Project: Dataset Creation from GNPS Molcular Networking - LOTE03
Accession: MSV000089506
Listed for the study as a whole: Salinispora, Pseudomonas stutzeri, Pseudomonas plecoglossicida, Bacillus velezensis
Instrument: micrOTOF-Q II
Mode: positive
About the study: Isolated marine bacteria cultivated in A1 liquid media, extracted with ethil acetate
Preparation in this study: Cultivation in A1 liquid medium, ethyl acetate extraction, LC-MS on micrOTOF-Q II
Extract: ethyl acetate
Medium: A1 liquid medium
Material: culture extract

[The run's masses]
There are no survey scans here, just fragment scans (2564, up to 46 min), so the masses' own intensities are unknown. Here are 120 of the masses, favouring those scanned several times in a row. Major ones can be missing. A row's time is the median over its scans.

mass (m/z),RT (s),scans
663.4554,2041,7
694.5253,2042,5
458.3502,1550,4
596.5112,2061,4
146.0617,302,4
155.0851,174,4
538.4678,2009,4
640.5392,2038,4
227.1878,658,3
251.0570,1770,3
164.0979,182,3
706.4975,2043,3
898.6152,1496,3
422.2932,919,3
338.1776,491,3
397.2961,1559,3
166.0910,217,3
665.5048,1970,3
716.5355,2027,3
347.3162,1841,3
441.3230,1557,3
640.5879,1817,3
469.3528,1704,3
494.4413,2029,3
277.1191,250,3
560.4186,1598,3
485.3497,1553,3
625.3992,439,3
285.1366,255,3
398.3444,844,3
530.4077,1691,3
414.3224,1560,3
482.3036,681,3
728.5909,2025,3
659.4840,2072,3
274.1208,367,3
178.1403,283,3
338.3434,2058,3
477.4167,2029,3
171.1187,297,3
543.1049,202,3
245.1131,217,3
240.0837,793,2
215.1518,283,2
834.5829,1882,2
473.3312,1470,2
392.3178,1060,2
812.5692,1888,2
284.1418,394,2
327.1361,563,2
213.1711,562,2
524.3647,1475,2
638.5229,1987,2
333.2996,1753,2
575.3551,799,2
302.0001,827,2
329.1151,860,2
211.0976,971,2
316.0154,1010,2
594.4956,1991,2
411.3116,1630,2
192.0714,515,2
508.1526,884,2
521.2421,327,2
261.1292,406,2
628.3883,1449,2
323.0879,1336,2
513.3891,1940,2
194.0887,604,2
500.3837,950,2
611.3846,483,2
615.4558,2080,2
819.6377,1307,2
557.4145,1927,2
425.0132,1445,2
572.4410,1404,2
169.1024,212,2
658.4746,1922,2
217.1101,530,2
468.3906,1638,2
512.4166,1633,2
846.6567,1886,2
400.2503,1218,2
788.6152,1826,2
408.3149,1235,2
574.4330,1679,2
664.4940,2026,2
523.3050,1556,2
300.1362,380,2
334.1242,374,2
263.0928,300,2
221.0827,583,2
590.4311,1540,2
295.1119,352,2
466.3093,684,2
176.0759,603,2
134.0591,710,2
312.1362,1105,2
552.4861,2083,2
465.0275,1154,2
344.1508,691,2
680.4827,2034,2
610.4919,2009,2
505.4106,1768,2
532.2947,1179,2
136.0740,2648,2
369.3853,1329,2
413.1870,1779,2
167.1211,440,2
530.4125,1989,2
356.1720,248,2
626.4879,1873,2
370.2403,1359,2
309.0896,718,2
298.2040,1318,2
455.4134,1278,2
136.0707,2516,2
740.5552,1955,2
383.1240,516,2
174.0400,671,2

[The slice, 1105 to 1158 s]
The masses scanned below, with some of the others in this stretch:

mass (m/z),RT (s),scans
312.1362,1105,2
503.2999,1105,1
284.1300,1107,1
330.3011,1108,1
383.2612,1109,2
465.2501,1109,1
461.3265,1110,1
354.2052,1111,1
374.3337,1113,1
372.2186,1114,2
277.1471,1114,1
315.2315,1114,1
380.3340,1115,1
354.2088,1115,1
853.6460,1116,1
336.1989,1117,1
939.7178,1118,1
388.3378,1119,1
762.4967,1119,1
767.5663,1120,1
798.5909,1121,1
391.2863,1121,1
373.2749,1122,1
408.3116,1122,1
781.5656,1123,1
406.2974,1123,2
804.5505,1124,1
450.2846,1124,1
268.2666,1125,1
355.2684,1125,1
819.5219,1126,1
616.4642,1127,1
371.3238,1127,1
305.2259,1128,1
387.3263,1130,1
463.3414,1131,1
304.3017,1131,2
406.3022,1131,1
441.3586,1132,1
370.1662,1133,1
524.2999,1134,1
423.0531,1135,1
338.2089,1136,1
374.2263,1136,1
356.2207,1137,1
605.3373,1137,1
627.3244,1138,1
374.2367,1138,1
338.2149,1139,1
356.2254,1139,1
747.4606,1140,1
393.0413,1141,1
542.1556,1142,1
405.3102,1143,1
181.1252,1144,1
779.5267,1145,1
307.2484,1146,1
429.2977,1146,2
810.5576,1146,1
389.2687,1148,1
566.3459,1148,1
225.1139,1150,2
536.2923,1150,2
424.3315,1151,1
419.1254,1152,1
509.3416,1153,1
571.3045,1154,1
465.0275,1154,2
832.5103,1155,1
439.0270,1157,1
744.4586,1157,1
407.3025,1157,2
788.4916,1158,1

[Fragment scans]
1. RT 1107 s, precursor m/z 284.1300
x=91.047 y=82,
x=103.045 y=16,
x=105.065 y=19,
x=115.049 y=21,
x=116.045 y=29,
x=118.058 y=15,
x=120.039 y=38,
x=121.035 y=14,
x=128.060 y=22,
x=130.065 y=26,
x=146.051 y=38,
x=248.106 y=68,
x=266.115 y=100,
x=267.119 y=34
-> Ion formula probably C17H18NO3+. Much of the strong signal is not assigned to this ion.

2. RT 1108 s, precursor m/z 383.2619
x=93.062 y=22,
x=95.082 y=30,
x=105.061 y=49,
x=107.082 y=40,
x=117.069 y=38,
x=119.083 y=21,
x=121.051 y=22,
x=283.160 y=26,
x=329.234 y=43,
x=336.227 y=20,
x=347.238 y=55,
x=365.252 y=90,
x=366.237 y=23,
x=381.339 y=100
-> Neutral losses: NH3 to 366.237, H2O to 365.252, 2 H2O to 347.238.

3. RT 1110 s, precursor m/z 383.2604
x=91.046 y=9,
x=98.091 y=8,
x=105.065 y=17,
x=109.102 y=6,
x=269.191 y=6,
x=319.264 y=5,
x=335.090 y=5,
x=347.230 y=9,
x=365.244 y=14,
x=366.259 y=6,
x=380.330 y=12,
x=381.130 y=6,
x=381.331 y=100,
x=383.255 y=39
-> By mass alone: 109.102 C8H13+, 105.065 C3H9N2O2+.

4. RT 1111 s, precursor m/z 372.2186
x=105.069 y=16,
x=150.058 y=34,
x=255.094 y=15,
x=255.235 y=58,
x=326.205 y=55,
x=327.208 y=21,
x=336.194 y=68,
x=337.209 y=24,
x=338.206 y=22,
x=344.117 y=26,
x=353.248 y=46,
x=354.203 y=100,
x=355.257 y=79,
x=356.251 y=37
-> Ion formula probably C22H30NO4+. Much of the strong signal is not assigned to this ion.

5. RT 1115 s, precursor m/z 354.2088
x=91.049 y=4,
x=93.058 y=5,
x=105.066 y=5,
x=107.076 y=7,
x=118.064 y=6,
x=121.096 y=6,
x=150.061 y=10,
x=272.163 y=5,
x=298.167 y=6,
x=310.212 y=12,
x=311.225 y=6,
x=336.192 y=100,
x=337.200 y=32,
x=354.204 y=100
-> Ion formula probably C22H28NO3+. This ion alone may not settle the call. Much of the strong signal is not assigned to this ion.

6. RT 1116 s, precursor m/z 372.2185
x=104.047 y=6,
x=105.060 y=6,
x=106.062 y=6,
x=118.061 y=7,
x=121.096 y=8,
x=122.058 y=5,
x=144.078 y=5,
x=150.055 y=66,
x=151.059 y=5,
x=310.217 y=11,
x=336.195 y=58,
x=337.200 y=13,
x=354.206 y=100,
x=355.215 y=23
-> Ion formula C22H30NO4+; adduct and structure open.
Assigned peaks: 354.206 C22H28NO3+ (H2O lost); 336.195 C22H26NO2+ (2 H2O lost); 310.217 C21H28NO+ (CH2O3 lost); 150.055 C8H8NO2+

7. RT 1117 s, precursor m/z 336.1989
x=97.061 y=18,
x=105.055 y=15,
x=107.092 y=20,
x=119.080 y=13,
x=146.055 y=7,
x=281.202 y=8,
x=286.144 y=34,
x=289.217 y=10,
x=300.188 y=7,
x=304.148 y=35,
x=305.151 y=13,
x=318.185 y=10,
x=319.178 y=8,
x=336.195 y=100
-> Tentatively CCCCCC(O)c1cccc(OCc2ccc3ccccc3n2)c1 (C22H25NO2, [M+H]+).

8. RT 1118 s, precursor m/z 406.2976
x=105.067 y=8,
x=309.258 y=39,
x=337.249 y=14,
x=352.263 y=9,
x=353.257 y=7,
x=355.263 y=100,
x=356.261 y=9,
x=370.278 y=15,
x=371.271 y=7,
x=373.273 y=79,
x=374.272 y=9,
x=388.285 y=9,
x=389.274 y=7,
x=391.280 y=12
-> Ion formula C24H40NO4+; adduct and structure open.

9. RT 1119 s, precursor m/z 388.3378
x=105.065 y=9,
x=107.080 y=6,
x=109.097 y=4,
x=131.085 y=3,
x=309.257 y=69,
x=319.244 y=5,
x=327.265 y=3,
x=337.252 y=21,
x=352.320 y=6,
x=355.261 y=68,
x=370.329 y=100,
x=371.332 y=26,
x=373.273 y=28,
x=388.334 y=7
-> By mass alone: 107.080 C3H11N2O2+, 105.065 C3H9N2O2+.

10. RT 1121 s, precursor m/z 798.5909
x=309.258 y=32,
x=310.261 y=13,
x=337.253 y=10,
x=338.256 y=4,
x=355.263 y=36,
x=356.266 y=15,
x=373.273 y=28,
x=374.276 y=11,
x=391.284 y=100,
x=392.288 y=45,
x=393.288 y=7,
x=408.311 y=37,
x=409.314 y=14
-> Tentatively 3a,7k-chenodeoxy-cholic-acid, CC(CCC(=O)O)C1CCC2C3C(=O)CC4CC(O)CCC4(C)C3CCC12C (C24H38O4, [2M+NH4]+). Class: Steroids and steroid derivatives. This ion alone may not settle the call.
Assigned peaks: 408.311 C24H42NO4+; 391.284 C24H39O4+; 373.273 C24H37O3+; 355.263 C24H35O2+; 337.253 C24H33O+; 309.258 C23H33+

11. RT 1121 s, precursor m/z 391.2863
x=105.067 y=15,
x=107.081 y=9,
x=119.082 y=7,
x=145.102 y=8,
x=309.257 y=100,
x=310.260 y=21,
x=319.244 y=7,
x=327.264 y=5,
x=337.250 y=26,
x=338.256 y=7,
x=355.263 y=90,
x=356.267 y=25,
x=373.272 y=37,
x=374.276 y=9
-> Appears at about the same time as scan 10, and together they fit one molecule, C24H38O4, as [2M+NH4]+ there and [M+H]+ here. The ion is then C24H39O4+.
Assigned peaks: 373.272 C24H37O3+ (H2O lost); 355.263 C24H35O2+ (2 H2O lost); 337.250 C24H33O+ (3 H2O lost); 319.244 C24H31+; 309.257 C23H33+; 145.102 C11H13+

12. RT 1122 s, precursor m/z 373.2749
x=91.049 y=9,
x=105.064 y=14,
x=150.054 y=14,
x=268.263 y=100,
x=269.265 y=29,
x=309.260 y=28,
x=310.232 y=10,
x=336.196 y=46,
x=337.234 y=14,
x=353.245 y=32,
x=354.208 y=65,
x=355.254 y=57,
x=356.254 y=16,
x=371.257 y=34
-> Ion formula C24H37O3+; adduct and structure open. A better scan would help confirm this. Much of the strong signal is not assigned to this ion.

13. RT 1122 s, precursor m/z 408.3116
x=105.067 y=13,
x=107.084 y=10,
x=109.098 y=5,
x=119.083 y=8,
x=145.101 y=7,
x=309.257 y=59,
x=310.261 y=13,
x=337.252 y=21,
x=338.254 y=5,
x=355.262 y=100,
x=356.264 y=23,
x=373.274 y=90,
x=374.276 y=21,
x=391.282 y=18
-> Appears at about the same time as scan 10, and together they fit one molecule, C24H38O4, as [2M+NH4]+ there and [M+NH4]+ here. Going by this scan only: Tentatively 12-Ketolithocholic acid, CC(CCC(=O)O)C1CCC2C3CCC4CC(O)CCC4(C)C3CC(=O)C12C (C24H38O4, [M+NH4]+). Class: Steroids and steroid derivatives.
Possible structures for C24H38O4 [M+NH4]+ (probability): 12-Ketolithocholic acid, CC(CCC(=O)O)C1CCC2C3CCC4CC(O)CCC4(C)C3CC(=O)C12C (0.56); 7beta-Hydroxy-12-oxo-5beta-cholan-24-oic Acid, CC(CCC(=O)O)C1CCC2C3C(O)CC4CCCCC4(C)C3CC(=O)C12C (0.07); 3a,7k-chenodeoxy-cholic-acid, CC(CCC(=O)O)C1CCC2C3C(=O)CC4CC(O)CCC4(C)C3CCC12C (0.06); other (0.31)
Assigned peaks: 391.282 C24H39O4+ (NH3 lost); 373.274 C24H37O3+ (H2O + NH3 lost); 355.262 C24H35O2+ (2 H2O + NH3 lost); 337.252 C24H33O+; 309.257 C23H33+; 145.101 C11H13+

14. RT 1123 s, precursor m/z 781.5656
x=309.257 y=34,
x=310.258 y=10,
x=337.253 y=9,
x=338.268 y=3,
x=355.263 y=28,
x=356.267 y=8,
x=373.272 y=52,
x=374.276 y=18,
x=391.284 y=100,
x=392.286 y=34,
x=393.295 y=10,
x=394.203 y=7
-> Appears at about the same time as scan 10, and the two masses fit one molecule, C24H38O4, as [2M+NH4]+ there and [2M+H]+ here. So this ion is probably C48H77O8+.
Assigned peaks: 391.284 C24H39O4+; 373.272 C24H37O3+; 355.263 C24H35O2+; 337.253 C24H33O+; 309.257 C23H33+

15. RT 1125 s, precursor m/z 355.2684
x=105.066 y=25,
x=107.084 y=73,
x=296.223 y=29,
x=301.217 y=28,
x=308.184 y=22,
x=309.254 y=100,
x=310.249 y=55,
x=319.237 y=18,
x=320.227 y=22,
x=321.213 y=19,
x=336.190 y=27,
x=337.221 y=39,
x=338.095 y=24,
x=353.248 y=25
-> Ion formula probably C24H35O2+. A better scan would help confirm this. Much of the strong signal is not assigned to this ion.

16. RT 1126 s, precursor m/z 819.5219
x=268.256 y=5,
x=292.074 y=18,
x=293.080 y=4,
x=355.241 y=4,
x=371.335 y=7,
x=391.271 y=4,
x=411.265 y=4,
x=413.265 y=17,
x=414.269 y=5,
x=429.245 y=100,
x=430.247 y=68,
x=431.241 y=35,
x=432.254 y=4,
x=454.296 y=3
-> Appears at about the same time as scan 10, and together they fit one molecule, C24H38O4, as [2M+NH4]+ there and [2M+K]+ here. That would make the ion C48H76KO8+.
Assigned peaks: 391.271 C20H39O7+; 371.335 C26H43O+

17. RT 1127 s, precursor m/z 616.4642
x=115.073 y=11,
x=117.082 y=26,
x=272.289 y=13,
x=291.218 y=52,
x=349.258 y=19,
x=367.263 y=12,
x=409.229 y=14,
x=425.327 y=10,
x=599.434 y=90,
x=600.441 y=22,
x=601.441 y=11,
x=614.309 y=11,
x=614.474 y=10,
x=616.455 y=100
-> Neutral losses: NH3 to 599.434.

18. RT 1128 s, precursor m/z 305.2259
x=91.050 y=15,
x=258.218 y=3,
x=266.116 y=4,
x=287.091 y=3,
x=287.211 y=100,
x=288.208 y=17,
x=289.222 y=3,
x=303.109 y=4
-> Candidate ion formulas, none certain: C16H34O3P+, score 0.10; C18H29N2O2+, score 0.08.

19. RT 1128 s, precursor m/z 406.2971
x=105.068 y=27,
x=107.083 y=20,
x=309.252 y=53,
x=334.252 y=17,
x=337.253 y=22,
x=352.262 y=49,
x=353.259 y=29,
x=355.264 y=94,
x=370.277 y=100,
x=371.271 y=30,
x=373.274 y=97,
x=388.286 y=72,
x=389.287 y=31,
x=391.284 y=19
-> C24H40NO4+; most likely C24H39NO4 as [M+H]+. No structure assigned.

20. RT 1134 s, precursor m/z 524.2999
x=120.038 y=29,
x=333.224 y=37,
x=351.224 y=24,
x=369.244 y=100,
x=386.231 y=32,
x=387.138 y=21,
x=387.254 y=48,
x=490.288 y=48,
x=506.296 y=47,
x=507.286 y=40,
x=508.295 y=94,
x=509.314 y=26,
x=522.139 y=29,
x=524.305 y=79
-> Unknown.

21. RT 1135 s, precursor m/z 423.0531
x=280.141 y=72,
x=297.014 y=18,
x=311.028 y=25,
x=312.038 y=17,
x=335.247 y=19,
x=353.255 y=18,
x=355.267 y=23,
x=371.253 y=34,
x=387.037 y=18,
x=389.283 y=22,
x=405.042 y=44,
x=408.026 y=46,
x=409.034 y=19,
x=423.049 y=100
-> Candidate ion formulas, none certain: C19H18BrF2N2O2+, score 0.32. Neutral losses: H2O to 405.042.

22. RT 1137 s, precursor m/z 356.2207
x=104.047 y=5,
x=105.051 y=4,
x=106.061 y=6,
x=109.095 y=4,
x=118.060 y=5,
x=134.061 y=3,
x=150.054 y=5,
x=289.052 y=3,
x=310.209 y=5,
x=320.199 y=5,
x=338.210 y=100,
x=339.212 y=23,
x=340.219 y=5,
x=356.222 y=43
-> Ion formula probably C22H30NO3+.
Assigned peaks: 356.222 C22H30NO3+ (precursor); 338.210 C22H28NO2+ (H2O lost); 320.199 C22H26NO+ (2 H2O lost); 150.054 C8H8NO2+

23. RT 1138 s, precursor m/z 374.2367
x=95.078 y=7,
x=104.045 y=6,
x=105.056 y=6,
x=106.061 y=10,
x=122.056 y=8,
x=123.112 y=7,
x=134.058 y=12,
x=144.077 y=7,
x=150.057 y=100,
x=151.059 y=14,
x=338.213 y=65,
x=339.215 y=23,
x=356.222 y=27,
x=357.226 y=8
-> C22H32NO4+; most likely C22H31NO4 as [M+H]+. No structure assigned.
Assigned peaks: 356.222 C22H30NO3+ (H2O lost); 338.213 C22H28NO2+ (2 H2O lost); 150.057 C8H8NO2+; 105.056 C4H9O3+

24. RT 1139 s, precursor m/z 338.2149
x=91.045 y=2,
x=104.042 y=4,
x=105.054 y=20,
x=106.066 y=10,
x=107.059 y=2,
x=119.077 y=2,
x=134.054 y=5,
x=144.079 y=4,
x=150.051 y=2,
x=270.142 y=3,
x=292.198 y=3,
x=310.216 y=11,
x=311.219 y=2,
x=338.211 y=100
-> Elutes with scan 23, and together they fit one molecule, C22H31NO4, as [M+H]+ there and [M+H-2H2O]+ here. So this ion is probably C22H28NO2+.

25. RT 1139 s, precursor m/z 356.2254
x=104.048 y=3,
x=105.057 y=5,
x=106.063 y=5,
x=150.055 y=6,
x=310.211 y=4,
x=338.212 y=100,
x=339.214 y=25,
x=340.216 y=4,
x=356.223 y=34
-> Appears at about the same time as scan 23, and the two masses fit one molecule, C22H31NO4, as [M+H]+ there and [M+H-H2O]+ here. So this ion is probably C22H30NO3+.
Assigned peaks: 356.223 C22H30NO3+ (precursor); 338.212 C22H28NO2+ (H2O lost); 150.055 C8H8NO2+

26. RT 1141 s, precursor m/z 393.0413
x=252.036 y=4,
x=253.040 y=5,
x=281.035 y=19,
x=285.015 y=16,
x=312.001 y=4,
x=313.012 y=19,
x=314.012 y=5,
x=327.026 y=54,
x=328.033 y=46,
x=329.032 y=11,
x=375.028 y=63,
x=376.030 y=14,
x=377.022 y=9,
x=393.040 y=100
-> Candidate ion formulas, none certain: C16H13N2O8S+, score 0.30. Neutral losses: H2O to 375.028.

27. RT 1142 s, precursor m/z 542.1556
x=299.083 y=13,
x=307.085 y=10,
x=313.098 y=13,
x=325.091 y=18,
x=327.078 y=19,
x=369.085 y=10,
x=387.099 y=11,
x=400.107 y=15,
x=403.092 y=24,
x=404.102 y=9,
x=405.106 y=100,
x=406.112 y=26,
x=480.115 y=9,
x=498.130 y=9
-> Candidate ion formulas, none certain: C23H28NO14+, score 0.19.

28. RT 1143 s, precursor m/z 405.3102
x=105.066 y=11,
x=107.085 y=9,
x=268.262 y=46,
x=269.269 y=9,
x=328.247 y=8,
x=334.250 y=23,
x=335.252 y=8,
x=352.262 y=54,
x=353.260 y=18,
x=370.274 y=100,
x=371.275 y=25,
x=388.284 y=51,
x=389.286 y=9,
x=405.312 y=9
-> Ion formula probably C24H41N2O3+. A better scan would help confirm this.
Assigned peaks: 405.312 C24H41N2O3+ (precursor); 388.284 C24H38NO3+ (NH3 lost); 370.274 C24H36NO2+ (H2O + NH3 lost); 353.260 C23H33N2O+; 352.262 C24H34NO+ (2 H2O + NH3 lost); 268.262 C17H34NO+; 107.085 C8H11+; 105.066 C3H9N2O2+

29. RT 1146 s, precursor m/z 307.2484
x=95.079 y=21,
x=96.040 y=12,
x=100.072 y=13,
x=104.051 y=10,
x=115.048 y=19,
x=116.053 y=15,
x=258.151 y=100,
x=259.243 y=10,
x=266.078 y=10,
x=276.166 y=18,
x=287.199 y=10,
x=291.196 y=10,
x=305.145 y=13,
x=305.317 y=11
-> Neutral losses: CH4S to 259.243.

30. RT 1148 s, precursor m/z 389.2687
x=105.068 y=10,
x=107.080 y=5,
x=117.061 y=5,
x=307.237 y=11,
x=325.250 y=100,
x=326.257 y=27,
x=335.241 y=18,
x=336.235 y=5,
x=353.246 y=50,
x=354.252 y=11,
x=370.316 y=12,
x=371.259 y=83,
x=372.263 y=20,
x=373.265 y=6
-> Tentatively 3,12-Diketocholanic acid, CC(CCC(=O)O)C1CCC2C3CCC4CC(=O)CCC4(C)C3CC(=O)C12C (C24H36O4, [M+H]+). Class: Steroids and steroid derivatives. A better scan would help confirm this.
Possible structures for C24H36O4 [M+H]+ (probability): 3,12-Diketocholanic acid, CC(CCC(=O)O)C1CCC2C3CCC4CC(=O)CCC4(C)C3CC(=O)C12C (0.62); 3,7-Diketocholanic acid, CC(CCC(=O)O)C1CCC2C3C(=O)CC4CC(=O)CCC4(C)C3CCC12C (0.04); other (0.34)
Assigned peaks: 371.259 C24H35O3+ (H2O lost); 353.246 C24H33O2+ (2 H2O lost); 325.250 C23H33O+ (CH2O2 + H2O lost)

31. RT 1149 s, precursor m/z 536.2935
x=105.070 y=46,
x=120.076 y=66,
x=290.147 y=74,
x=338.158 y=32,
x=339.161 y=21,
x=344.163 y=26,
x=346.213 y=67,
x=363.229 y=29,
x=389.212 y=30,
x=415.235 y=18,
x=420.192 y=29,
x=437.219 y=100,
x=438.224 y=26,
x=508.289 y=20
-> No confident match or formula.

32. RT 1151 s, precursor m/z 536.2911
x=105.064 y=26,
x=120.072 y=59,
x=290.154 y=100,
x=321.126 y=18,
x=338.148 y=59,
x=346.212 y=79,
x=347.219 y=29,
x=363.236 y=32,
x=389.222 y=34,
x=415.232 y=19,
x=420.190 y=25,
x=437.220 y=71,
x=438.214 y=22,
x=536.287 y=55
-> Unassigned.

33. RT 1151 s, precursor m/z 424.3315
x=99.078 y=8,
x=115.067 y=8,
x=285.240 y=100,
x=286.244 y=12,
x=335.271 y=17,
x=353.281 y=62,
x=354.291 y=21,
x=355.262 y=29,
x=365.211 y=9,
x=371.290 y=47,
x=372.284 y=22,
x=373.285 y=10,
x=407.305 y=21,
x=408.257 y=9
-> Neutral losses: NH3 to 407.305.

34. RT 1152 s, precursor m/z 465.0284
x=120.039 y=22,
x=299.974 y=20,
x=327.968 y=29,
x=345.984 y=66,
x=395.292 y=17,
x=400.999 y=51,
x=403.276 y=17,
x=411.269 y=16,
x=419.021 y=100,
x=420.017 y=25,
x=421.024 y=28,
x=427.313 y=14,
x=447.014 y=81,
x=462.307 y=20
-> Neutral losses: H2O to 447.014, CH2O2 to 419.021.

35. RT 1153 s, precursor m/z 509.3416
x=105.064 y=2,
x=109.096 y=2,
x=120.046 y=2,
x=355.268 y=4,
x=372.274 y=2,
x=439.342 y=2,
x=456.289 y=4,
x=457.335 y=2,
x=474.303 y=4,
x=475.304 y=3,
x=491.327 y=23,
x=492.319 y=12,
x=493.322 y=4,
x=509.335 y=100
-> Neutral losses: H2O to 491.327, H2O + NH3 to 474.303.

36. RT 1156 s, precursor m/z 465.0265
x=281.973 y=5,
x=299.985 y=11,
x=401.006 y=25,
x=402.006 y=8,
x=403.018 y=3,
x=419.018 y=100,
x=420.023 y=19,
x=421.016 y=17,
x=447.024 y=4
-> Neutral losses: CH2O2 to 419.018, CH2O2 + H2O to 401.006.

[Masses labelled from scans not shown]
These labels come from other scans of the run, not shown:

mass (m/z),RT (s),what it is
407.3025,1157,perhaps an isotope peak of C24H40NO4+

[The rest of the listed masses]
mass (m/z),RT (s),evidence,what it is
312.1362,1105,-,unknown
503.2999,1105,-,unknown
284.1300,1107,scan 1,tentatively C17H18NO3+ (the spectrum may be mixed)
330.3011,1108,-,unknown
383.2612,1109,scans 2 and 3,unknown
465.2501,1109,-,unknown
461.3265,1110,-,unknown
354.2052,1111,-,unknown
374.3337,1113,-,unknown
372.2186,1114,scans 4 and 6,tentatively C22H30NO4+ (the spectrum may be mixed)
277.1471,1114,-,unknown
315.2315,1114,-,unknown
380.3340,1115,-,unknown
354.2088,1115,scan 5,tentatively C22H28NO3+ (the spectrum may be mixed)
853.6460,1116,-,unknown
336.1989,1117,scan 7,"tentatively CCCCCC(O)c1cccc(OCc2ccc3ccccc3n2)c1, C22H25NO2 [M+H]+"
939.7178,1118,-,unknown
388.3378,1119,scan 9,unknown
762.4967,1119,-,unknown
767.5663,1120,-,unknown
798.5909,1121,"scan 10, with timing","tentatively 3a,7k-chenodeoxy-cholic-acid, C24H38O4 [2M+NH4]+, though it may just be [2M+NH4]+ of the molecule that gives 408.3116 (tentatively 12-Ketolithocholic acid)"
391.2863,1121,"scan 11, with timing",probably [M+H]+ of the molecule that gives 408.3116 (tentatively 12-Ketolithocholic acid)
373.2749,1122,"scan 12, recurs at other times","probably C24H37O3+ (the spectrum may be mixed) (perhaps background, or a peak's tail)"
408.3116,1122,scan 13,"tentatively 12-Ketolithocholic acid, C24H38O4 [M+NH4]+"
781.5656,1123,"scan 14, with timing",probably [2M+H]+ of the molecule that gives 408.3116 (tentatively 12-Ketolithocholic acid)
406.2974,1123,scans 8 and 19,probably C24H39NO4 [M+H]+
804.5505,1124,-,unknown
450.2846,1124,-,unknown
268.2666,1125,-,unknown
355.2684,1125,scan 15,tentatively C24H35O2+ (the spectrum may be mixed)
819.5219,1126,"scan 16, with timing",probably [2M+K]+ of the molecule that gives 408.3116 (tentatively 12-Ketolithocholic acid)
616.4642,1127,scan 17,unknown
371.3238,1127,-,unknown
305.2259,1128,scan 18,unknown
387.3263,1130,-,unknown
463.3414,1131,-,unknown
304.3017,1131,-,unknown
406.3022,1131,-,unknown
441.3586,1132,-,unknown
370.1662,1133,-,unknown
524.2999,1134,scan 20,unknown
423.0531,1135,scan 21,unknown
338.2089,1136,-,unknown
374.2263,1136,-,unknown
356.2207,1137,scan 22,tentatively C22H30NO3+
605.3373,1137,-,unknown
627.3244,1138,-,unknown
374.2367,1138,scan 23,probably C22H31NO4 [M+H]+
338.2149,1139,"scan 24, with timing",probably [M+H-2H2O]+ of the molecule that gives 374.2367 (C22H31NO4)
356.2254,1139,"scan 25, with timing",probably [M+H-H2O]+ of the molecule that gives 374.2367 (C22H31NO4)
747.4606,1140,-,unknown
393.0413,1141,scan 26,unknown
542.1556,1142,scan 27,unknown
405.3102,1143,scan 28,tentatively C24H41N2O3+
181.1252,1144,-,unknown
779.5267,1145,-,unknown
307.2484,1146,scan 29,unknown
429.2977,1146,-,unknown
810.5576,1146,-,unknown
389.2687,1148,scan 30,"tentatively 3,12-Diketocholanic acid, C24H36O4 [M+H]+"
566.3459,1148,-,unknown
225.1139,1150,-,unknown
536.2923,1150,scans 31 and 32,unknown
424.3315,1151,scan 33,unknown
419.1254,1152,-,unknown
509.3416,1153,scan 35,unknown
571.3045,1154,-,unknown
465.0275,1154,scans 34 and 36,unknown
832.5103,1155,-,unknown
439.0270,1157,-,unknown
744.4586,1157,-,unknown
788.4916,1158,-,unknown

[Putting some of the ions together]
- At 1122 s, 4 masses probably come from one molecule, tentatively 12-Ketolithocholic acid (C24H38O4): 408.3116 [M+NH4]+, 391.2863 [M+H]+, 781.5656 [2M+H]+ and 819.5219 [2M+K]+.
- At 1138 s, 3 masses probably come from one molecule, C22H31NO4: 374.2367 [M+H]+, 356.2254 [M+H-H2O]+ and 338.2149 [M+H-2H2O]+.